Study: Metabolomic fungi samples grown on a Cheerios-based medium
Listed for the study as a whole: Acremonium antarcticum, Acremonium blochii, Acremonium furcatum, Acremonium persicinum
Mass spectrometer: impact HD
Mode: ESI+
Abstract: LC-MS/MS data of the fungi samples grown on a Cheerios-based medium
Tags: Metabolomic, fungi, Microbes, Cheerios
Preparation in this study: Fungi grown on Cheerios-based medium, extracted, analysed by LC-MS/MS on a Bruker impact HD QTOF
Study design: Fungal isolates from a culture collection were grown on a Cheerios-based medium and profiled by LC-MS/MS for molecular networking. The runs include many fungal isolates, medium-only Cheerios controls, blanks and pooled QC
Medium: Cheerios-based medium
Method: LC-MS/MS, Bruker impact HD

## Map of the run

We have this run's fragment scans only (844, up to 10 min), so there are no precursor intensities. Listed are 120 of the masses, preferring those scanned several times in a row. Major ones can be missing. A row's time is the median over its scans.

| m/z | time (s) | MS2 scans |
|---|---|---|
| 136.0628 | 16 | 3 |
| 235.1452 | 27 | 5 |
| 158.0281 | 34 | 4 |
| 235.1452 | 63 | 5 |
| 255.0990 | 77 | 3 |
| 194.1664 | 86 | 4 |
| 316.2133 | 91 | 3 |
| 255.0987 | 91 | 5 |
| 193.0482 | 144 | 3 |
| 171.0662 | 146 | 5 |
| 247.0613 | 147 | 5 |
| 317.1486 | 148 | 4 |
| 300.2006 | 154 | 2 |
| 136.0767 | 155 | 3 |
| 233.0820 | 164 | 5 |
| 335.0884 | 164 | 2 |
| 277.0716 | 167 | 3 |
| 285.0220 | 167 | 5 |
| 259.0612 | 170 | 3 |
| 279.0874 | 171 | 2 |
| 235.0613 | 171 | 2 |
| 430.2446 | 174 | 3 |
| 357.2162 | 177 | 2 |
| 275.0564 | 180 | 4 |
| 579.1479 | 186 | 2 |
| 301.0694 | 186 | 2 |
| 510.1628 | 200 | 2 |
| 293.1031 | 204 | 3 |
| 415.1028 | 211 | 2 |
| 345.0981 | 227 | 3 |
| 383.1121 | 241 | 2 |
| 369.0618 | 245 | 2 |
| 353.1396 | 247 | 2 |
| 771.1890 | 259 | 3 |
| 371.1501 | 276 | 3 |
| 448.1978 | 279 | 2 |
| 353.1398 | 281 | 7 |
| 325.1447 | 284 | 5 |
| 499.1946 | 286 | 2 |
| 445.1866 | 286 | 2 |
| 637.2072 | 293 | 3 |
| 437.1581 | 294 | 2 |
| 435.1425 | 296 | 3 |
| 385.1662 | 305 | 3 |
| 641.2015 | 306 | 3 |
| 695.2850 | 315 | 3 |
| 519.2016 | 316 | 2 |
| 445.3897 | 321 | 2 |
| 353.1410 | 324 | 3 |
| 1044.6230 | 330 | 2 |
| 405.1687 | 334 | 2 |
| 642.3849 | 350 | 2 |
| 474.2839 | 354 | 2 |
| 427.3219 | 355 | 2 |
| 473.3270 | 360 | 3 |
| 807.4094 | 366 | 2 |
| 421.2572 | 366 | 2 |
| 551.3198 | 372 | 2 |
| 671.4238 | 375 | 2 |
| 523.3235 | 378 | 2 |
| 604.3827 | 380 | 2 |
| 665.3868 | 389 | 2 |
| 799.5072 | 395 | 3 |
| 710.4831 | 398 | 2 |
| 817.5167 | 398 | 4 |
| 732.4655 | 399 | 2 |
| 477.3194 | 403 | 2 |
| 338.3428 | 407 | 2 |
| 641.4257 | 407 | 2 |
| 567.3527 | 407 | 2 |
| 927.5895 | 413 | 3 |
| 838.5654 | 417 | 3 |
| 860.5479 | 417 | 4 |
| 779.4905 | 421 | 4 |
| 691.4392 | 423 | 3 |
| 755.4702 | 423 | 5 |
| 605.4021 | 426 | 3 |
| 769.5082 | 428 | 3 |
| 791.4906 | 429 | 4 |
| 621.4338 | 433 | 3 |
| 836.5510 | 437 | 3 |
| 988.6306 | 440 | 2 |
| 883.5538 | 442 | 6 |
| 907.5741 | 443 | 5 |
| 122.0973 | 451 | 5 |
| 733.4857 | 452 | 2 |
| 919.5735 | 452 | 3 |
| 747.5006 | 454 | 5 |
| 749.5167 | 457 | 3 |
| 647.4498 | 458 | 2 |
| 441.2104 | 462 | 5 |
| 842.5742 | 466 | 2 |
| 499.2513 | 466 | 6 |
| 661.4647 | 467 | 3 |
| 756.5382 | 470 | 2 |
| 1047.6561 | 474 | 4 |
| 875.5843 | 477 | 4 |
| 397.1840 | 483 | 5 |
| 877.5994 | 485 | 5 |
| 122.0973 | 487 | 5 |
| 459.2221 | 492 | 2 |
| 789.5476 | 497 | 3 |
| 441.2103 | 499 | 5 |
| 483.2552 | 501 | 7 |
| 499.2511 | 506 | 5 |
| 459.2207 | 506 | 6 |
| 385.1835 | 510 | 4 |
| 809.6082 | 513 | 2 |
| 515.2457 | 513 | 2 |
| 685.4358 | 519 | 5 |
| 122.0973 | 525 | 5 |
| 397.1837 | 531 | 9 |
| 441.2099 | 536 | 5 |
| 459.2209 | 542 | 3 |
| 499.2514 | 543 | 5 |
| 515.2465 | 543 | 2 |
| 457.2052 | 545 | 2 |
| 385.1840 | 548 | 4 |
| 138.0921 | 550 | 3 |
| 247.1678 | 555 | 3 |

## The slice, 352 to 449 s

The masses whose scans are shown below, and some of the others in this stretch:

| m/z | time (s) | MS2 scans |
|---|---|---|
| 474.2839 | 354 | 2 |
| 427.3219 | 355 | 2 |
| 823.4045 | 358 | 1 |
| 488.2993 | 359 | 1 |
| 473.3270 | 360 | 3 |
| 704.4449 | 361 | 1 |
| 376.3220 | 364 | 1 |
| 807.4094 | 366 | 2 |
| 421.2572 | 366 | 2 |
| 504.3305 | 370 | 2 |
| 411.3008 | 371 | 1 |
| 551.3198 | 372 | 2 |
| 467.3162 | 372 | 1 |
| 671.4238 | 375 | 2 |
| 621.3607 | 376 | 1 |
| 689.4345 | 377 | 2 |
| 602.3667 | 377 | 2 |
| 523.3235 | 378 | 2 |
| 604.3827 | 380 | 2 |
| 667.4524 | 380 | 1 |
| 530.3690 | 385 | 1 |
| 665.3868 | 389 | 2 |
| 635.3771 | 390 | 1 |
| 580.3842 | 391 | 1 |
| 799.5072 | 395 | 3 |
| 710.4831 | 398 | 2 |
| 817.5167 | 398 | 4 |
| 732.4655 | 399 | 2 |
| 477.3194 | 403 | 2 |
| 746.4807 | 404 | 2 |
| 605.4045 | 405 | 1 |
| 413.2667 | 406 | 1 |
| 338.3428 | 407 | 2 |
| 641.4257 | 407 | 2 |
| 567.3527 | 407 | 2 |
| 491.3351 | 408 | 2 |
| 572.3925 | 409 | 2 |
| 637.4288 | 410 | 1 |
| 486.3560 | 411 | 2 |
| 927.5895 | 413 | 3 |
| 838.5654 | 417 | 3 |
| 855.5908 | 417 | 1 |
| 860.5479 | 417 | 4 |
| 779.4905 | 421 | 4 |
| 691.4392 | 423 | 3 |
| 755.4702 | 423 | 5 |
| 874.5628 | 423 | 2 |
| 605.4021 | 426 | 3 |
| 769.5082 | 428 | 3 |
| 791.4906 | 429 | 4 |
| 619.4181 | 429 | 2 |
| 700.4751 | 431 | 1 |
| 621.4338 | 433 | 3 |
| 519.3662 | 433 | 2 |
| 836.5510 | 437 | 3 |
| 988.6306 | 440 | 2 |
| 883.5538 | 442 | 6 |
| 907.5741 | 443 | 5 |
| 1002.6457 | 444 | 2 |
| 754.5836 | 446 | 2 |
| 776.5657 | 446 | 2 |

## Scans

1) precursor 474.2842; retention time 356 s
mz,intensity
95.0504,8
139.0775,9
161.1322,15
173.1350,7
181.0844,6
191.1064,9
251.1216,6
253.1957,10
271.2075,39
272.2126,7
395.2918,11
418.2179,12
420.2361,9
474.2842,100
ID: Ion formula probably C27H40NO6+. A better scan would help confirm this. Confidence 0.56.
Peak assignments: m/z 474.2842 C27H40NO6+ (precursor); m/z 271.2075 C19H27O+; m/z 253.1957 C19H25+; m/z 191.1064 C12H15O2+; m/z 173.1350 C13H17+; m/z 161.1322 C12H17+; m/z 139.0775 C8H11O2+; m/z 95.0504 C6H7O+

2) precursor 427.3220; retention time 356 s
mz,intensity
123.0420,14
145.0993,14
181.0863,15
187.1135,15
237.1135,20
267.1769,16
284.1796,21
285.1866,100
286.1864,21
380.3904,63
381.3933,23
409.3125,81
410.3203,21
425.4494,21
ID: Ion formula probably C28H43O3+. Confidence 0.83.
Peak assignments: m/z 409.3125 C28H41O2+ loss of H2O; m/z 285.1866 C19H25O2+ loss of C9H18O; m/z 267.1769 C19H23O+ loss of C9H20O2; m/z 187.1135 C13H15O+; m/z 181.0863 C10H13O3+
Structure candidates for C28H42O3 [M+H]+, most likely first: 5,8-Epidioxyergosta-6,9(11),22-trien-3-ol, CC(C)C(C)C=CC(C)C1CCC2C34C=CC5(CC(O)CCC5(C)C3=CCC12C)OO4 0.16; something else 0.84

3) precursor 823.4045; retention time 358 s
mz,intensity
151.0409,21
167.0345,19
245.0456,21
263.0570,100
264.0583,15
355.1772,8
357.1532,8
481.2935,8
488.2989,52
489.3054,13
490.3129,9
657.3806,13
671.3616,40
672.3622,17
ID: Ion formula probably C47H60NaO11+. Another ion of the same compound would help confirm this. Confidence 0.60.
Peak assignments: m/z 151.0409 C8H7O3+

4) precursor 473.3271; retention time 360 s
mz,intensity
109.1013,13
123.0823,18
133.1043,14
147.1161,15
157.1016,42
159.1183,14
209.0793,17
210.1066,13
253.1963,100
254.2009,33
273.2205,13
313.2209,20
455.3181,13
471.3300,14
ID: Ion formula probably C29H45O5+. Confidence 0.85.
Peak assignments: m/z 455.3181 C29H43O4+ loss of H2O; m/z 313.2209 C21H29O2+ loss of C8H16O3; m/z 273.2205 C19H29O+; m/z 253.1963 C19H25+; m/z 159.1183 C12H15+; m/z 157.1016 C12H13+; m/z 147.1161 C11H15+; m/z 123.0823 C8H11O+; m/z 109.1013 C8H13+
Structure candidates for C29H44O5 [M+H]+, most likely first: CC(=O)OC1CCC2(C)C(=CCC3C2CCC2(C)C3CC3OC4(CC(C)CO4)C(O)C(C)C32)C1 0.37; CC(=O)OC1C2=CCC3C(CCC4(C)C3CC3OC5(CCC(C)CO5)C(C)C34)C2(C)CCC1O 0.05; CC(=O)OC1CCC2(C)C(CCC3C2CCC2(C)C3CC3OC4(OCC(C)C5OC54)C(C)C32)C1 0.05; something else 0.53

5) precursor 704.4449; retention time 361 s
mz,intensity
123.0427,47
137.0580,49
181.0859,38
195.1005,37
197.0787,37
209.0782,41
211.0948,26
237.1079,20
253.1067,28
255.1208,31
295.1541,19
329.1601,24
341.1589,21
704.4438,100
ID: Ion formula probably C36H63N3NaO9+. A better scan would help confirm this. Confidence 0.69.
Peak assignments: m/z 704.4438 C36H63N3NaO9+ (precursor); m/z 237.1079 C8H17N2O6+
Structure candidates for C36H63N3O9 [M+Na]+, most likely first: Enniatin A, CCC(C)C1C(=O)OC(C(C)C)C(=O)N(C)C(C(C)CC)C(=O)OC(C(C)C)C(=O)N(C)C(C(C)CC)C(=O)OC(C(C)C)C(=O)N1C 0.14; CCC(C)C1OC(=O)C(C(C)C)N(C)C(=O)C(C(C)CC)OC(=O)C(C(C)C)N(C)C(=O)C(C(C)CC)OC(=O)C(C(C)C)N(C)C1=O 0.07; Enniatin C, CC(C)CC1C(=O)OC(C(C)C)C(=O)N(C)C(CC(C)C)C(=O)OC(C(C)C)C(=O)N(C)C(CC(C)C)C(=O)OC(C(C)C)C(=O)N1C 0.05; something else 0.74

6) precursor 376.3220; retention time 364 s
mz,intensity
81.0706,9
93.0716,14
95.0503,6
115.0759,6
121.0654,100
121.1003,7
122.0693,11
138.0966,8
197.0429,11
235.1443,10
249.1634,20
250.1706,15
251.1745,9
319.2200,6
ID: Ion formula probably C24H42NO2+. Confidence 0.88.
Peak assignments: m/z 121.1003 C9H13+; m/z 121.0654 C8H9O+; m/z 115.0759 C6H11O2+; m/z 95.0503 C6H7O+; m/z 93.0716 C7H9+; m/z 81.0706 C6H9+

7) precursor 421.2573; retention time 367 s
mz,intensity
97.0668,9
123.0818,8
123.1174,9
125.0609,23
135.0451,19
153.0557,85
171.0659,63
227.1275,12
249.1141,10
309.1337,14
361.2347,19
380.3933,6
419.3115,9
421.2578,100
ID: Ion formula probably C22H38NaO6+. Confidence 0.66.
Peak assignments: m/z 421.2578 C22H38NaO6+ (precursor); m/z 361.2347 C20H34NaO4+ loss of C2H4O2; m/z 309.1337 C14H22NaO6+ loss of C8H16; m/z 249.1141 C12H18NaO4+ loss of C10H20O2; m/z 153.0557 C8H9O3+; m/z 135.0451 C8H7O2+; m/z 125.0609 C7H9O2+; m/z 123.1174 C9H15+; m/z 123.0818 C8H11O+; m/z 97.0668 C6H9O+

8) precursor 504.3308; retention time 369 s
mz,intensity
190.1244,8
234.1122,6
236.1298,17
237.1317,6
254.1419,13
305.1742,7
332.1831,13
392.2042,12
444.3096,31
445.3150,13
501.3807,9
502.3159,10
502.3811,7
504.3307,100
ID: Ion formula probably C27H47NNaO6+. Confidence 0.54.
Peak assignments: m/z 504.3307 C27H47NNaO6+ (precursor); m/z 444.3096 C25H43NNaO4+ loss of C2H4O2; m/z 392.2042 C19H31NNaO6+ loss of C8H16; m/z 332.1831 C17H27NNaO4+ loss of C10H20O2; m/z 254.1419 C13H20NO4+; m/z 190.1244 C12H16NO+

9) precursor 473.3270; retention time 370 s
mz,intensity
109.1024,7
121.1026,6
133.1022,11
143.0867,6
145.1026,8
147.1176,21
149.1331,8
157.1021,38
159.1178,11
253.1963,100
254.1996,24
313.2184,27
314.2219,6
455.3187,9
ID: [M+H]+ of C29H44O5; a weak lead is CC(=O)OC1CCC2(C)C(=CCC3C2CCC2(C)C3CC3OC4(CCC(C)(O)CO4)C(C)C32)C1 or something close to it. Confidence 0.51.
Peak assignments: m/z 455.3187 C29H43O4+ loss of H2O; m/z 313.2184 C21H29O2+ loss of C8H16O3; m/z 253.1963 C19H25+; m/z 159.1178 C12H15+; m/z 157.1021 C12H13+; m/z 149.1331 C11H17+; m/z 147.1176 C11H15+; m/z 145.1026 C11H13+; m/z 143.0867 C11H11+; m/z 133.1022 C10H13+; m/z 121.1026 C9H13+; m/z 109.1024 C8H13+

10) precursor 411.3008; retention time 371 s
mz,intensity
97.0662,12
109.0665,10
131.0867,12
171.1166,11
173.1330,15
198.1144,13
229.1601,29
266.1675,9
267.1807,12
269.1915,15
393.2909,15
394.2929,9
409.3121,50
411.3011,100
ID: Neutral losses: H2O to 393.2909. No confident formula. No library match.

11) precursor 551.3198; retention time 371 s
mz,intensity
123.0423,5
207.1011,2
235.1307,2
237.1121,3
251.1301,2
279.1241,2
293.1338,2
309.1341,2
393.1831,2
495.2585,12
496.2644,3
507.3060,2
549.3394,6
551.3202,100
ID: Neutral losses: C4H8 to 495.2585. No confident formula. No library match.

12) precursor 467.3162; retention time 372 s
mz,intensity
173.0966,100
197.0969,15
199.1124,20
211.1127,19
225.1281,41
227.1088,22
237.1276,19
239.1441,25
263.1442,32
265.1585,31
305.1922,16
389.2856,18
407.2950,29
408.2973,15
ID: Neutral losses: C2H4O2 to 407.2950. No confident formula. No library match.

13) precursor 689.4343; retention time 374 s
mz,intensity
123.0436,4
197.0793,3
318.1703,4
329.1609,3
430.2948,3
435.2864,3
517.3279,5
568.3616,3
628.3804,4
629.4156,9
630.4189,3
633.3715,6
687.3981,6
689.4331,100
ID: Neutral losses: C4H8 to 633.3715, C2H4O2 to 629.4156. No confident formula. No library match.

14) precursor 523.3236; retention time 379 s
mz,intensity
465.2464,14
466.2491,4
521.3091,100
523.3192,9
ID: Ion formula probably C27H46NaO8+. What was isolated is the M+2 isotope of that ion. Confidence 0.56.

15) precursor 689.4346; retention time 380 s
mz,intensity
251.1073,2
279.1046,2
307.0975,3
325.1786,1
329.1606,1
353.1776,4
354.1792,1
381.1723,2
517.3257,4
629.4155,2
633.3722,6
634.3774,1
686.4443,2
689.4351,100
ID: Neutral losses: C4H8 to 633.3722, C2H4O2 to 629.4155. No confident formula. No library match.

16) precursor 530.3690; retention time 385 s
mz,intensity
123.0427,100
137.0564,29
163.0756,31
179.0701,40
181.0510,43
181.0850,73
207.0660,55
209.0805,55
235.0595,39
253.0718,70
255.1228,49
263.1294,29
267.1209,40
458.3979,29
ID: Ion formula probably C28H52NO8+. A better scan would help confirm this.

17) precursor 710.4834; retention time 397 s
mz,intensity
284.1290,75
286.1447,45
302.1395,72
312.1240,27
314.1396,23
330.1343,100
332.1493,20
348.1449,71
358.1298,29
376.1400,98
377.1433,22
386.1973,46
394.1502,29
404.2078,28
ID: Tentative formulas, best first: C39H69NO8P+ 0.11. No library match.

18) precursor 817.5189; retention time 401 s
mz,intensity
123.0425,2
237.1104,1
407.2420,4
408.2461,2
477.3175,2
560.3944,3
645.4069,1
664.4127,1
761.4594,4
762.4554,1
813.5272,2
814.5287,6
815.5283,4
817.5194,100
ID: Neutral losses: C4H8 to 761.4594. No confident formula. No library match.

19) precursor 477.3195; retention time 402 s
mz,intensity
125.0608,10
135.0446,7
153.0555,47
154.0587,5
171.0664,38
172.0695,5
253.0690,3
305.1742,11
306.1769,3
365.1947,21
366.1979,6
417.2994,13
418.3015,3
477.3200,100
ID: C26H46NaO6+; most likely C26H46O6 as [M+Na]+. No structure assigned. Confidence 0.90.
Peak assignments: m/z 477.3200 C26H46NaO6+ (precursor); m/z 417.2994 C24H42NaO4+ loss of C2H4O2; m/z 365.1947 C18H30NaO6+ loss of C8H16; m/z 305.1742 C16H26NaO4+ loss of C10H20O2; m/z 171.0664 C8H11O4+; m/z 153.0555 C8H9O3+; m/z 125.0608 C7H9O2+
Structure candidates for C26H46O6 [M+Na]+, most likely first: CCCCC(CC)COC(=O)C1CCC(OC(C)=O)CC1C(=O)OCC(CC)CCCC (in silico) 0.06; CCCCC(CC)COC(=O)C1CC(OC(C)=O)CC(C(=O)OCC(CC)CCCC)C1 (in silico) 0.04; something else 0.90

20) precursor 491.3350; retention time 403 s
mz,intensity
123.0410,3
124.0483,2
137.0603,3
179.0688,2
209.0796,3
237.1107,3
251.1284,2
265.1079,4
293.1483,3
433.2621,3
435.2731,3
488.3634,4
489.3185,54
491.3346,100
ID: Tentative formulas, best first: C24H47N2O8+ 0.11. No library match.

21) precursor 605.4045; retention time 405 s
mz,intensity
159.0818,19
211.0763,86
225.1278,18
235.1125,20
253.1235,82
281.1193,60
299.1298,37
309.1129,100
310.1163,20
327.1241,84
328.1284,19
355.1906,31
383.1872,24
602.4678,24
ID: Ion formula probably C35H57O8+. Another ion of the same compound would help confirm this. Confidence 0.68.
Peak assignments: m/z 327.1241 C19H19O5+; m/z 309.1129 C19H17O4+; m/z 299.1298 C18H19O4+; m/z 281.1193 C18H17O3+; m/z 253.1235 C17H17O2+; m/z 235.1125 C17H15O+; m/z 225.1278 C16H17O+; m/z 211.0763 C14H11O2+; m/z 159.0818 C11H11O+

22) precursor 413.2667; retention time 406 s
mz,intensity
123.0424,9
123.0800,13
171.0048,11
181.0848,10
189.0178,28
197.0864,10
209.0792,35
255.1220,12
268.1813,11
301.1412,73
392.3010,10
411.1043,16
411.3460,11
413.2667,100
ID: Ion formula probably C24H38NaO4+. Confidence 0.86. Likely class: Benzene and substituted derivatives.
Peak assignments: m/z 413.2667 C24H38NaO4+ (precursor); m/z 301.1412 C16H22NaO4+ loss of C8H16; m/z 209.0792 C9H14NaO4+; m/z 181.0848 C8H14NaO3+
Structure candidates for C24H38O4 [M+Na]+, most likely first: Diisooctyl phthalate, CC(C)CCCCCOC(=O)c1ccccc1C(=O)OCCCCCC(C)C 0.16; Dioctyl Phthalate, CCCCCCCCOC(=O)c1ccccc1C(=O)OCCCCCCCC 0.09; CCCCCCC(C)OC(=O)c1ccccc1C(=O)OC(C)CCCCCC 0.05; bis(2-ethylhexyl) benzene-1,3-dicarboxylate, CCCCC(CC)COC(=O)c1cccc(C(=O)OCC(CC)CCCC)c1 0.03; something else 0.67

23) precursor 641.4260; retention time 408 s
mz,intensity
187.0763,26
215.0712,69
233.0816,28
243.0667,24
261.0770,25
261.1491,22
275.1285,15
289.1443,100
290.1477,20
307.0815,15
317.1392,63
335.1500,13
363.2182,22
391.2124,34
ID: Ion formula probably C35H61O10+. Another ion of the same compound would help confirm this. Confidence 0.60.
Peak assignments: m/z 363.2182 C21H31O5+; m/z 335.1500 C18H23O6+; m/z 317.1392 C18H21O5+; m/z 307.0815 C15H15O7+; m/z 289.1443 C17H21O4+; m/z 275.1285 C16H19O4+; m/z 261.1491 C16H21O3+; m/z 261.0770 C14H13O5+; m/z 243.0667 C14H11O4+; m/z 233.0816 C13H13O4+; m/z 215.0712 C13H11O3+; m/z 187.0763 C12H11O2+

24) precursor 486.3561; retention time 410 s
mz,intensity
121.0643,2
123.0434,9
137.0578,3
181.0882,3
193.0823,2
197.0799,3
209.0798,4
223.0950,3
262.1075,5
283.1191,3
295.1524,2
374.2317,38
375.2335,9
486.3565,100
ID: Tentative formulas, best first: C25H48N3O6+ 0.11. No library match.

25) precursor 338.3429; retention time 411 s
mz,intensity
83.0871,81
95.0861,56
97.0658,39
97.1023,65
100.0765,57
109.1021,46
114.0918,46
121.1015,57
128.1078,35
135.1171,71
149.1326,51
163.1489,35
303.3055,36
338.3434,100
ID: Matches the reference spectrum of FA 22:1 amide: C22H43NO, ion [M+H]+. (fatty acid amide).
Peak assignments: m/z 338.3434 C22H44NO+ (precursor); m/z 303.3055 C22H39+ loss of H2O + NH3; m/z 163.1489 C12H19+; m/z 149.1326 C11H17+; m/z 135.1171 C10H15+; m/z 128.1078 C7H14NO+; m/z 121.1015 C9H13+; m/z 114.0918 C6H12NO+; m/z 109.1021 C8H13+; m/z 100.0765 C5H10NO+; m/z 97.1023 C7H13+; m/z 97.0658 C6H9O+; m/z 95.0861 C7H11+; m/z 83.0871 C6H11+

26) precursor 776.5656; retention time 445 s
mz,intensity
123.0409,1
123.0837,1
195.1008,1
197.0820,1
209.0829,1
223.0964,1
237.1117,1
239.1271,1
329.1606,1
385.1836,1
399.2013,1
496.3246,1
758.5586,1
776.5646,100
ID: Probably HexCer 37:3;O3, C43H79NO9, as [M+Na]+. Another ion of the same compound would help confirm this. Confidence 0.88.
Peak assignments: m/z 776.5646 C43H79NNaO9+ (precursor); m/z 758.5586 C43H77NNaO8+ loss of H2O; m/z 496.3246 C25H47NNaO7+; m/z 209.0829 C11H13O4+

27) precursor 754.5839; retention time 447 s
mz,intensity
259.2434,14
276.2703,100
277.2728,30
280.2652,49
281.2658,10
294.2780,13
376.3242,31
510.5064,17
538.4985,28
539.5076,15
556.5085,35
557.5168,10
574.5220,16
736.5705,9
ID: Elutes with scan 26, and the two masses fit one molecule, C43H79NO9, as [M+Na]+ there and [M+H]+ here. So this ion is probably C43H80NO9+.
Peak assignments: m/z 736.5705 C43H78NO8+ loss of H2O; m/z 574.5220 C37H68NO3+ loss of C6H12O6; m/z 556.5085 C37H66NO2+ loss of C6H14O7; m/z 539.5076 C34H67O4+; m/z 510.5064 C36H64N+; m/z 376.3242 C24H42NO2+; m/z 294.2780 C19H36NO+; m/z 280.2652 C18H34NO+; m/z 276.2703 C19H34N+; m/z 259.2434 C19H31+

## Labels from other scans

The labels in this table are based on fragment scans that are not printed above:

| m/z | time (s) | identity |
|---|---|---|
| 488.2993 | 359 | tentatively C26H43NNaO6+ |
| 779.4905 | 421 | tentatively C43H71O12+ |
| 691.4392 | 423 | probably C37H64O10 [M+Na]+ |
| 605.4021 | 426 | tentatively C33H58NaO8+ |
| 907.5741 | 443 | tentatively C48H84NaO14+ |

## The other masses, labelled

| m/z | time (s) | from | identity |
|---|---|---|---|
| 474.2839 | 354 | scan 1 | tentatively C27H40NO6+ |
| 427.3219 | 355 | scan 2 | tentatively C28H43O3+ |
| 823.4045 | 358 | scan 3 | tentatively C47H60NaO11+ |
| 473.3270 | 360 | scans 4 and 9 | tentatively CC(=O)OC1CCC2(C)C(=CCC3C2CCC2(C)C3CC3OC4(CCC(C)(O)CO4)C(C)C32)C1 or an isomer, C29H44O5 [M+H]+ |
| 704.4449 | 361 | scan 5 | tentatively C36H63N3NaO9+ |
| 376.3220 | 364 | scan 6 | tentatively C24H42NO2+ |
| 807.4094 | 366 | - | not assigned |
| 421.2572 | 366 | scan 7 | tentatively C22H38NaO6+ |
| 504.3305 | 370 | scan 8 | tentatively C27H47NNaO6+ |
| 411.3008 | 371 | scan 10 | not assigned |
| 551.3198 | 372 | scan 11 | not assigned |
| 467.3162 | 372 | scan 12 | not assigned |
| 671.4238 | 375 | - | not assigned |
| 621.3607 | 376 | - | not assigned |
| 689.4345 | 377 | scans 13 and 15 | not assigned |
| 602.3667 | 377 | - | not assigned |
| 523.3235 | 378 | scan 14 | perhaps an isotope peak of C27H46NaO8+ |
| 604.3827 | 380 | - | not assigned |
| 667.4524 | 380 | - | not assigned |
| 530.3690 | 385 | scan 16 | tentatively C28H52NO8+ |
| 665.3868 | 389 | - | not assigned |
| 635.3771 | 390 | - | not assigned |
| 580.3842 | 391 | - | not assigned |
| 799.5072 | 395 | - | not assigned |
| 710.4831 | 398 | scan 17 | not assigned |
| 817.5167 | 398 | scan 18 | not assigned |
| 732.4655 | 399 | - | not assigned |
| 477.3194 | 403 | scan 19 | probably C26H46O6 [M+Na]+ |
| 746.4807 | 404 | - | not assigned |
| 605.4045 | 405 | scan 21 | tentatively C35H57O8+ |
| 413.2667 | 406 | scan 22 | tentatively C24H38NaO4+ |
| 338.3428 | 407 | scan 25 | putatively FA 22:1 amide, C22H43NO [M+H]+, usually a lab contaminant |
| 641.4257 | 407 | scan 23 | tentatively C35H61O10+ |
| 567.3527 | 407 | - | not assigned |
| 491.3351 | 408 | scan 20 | not assigned |
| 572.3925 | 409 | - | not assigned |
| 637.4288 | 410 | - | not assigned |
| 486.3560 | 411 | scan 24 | not assigned |
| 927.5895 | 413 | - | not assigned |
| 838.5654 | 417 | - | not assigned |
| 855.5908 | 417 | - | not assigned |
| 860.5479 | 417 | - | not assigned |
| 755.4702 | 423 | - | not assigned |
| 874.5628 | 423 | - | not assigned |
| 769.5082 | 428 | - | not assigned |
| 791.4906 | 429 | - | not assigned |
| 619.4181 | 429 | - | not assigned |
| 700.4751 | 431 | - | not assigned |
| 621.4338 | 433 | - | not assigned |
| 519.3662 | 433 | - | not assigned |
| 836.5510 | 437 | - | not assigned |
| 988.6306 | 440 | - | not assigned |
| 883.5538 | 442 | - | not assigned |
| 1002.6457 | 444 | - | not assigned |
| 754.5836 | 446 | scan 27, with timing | probably [M+H]+ of the molecule that gives 776.5657 (likely HexCer 37:3;O3) |
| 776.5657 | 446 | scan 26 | likely HexCer 37:3;O3, C43H79NO9 [M+Na]+ |

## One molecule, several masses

- At 446 s, 2 masses probably come from one molecule, likely HexCer 37:3;O3 (C43H79NO9): 776.5657 [M+Na]+ and 754.5836 [M+H]+.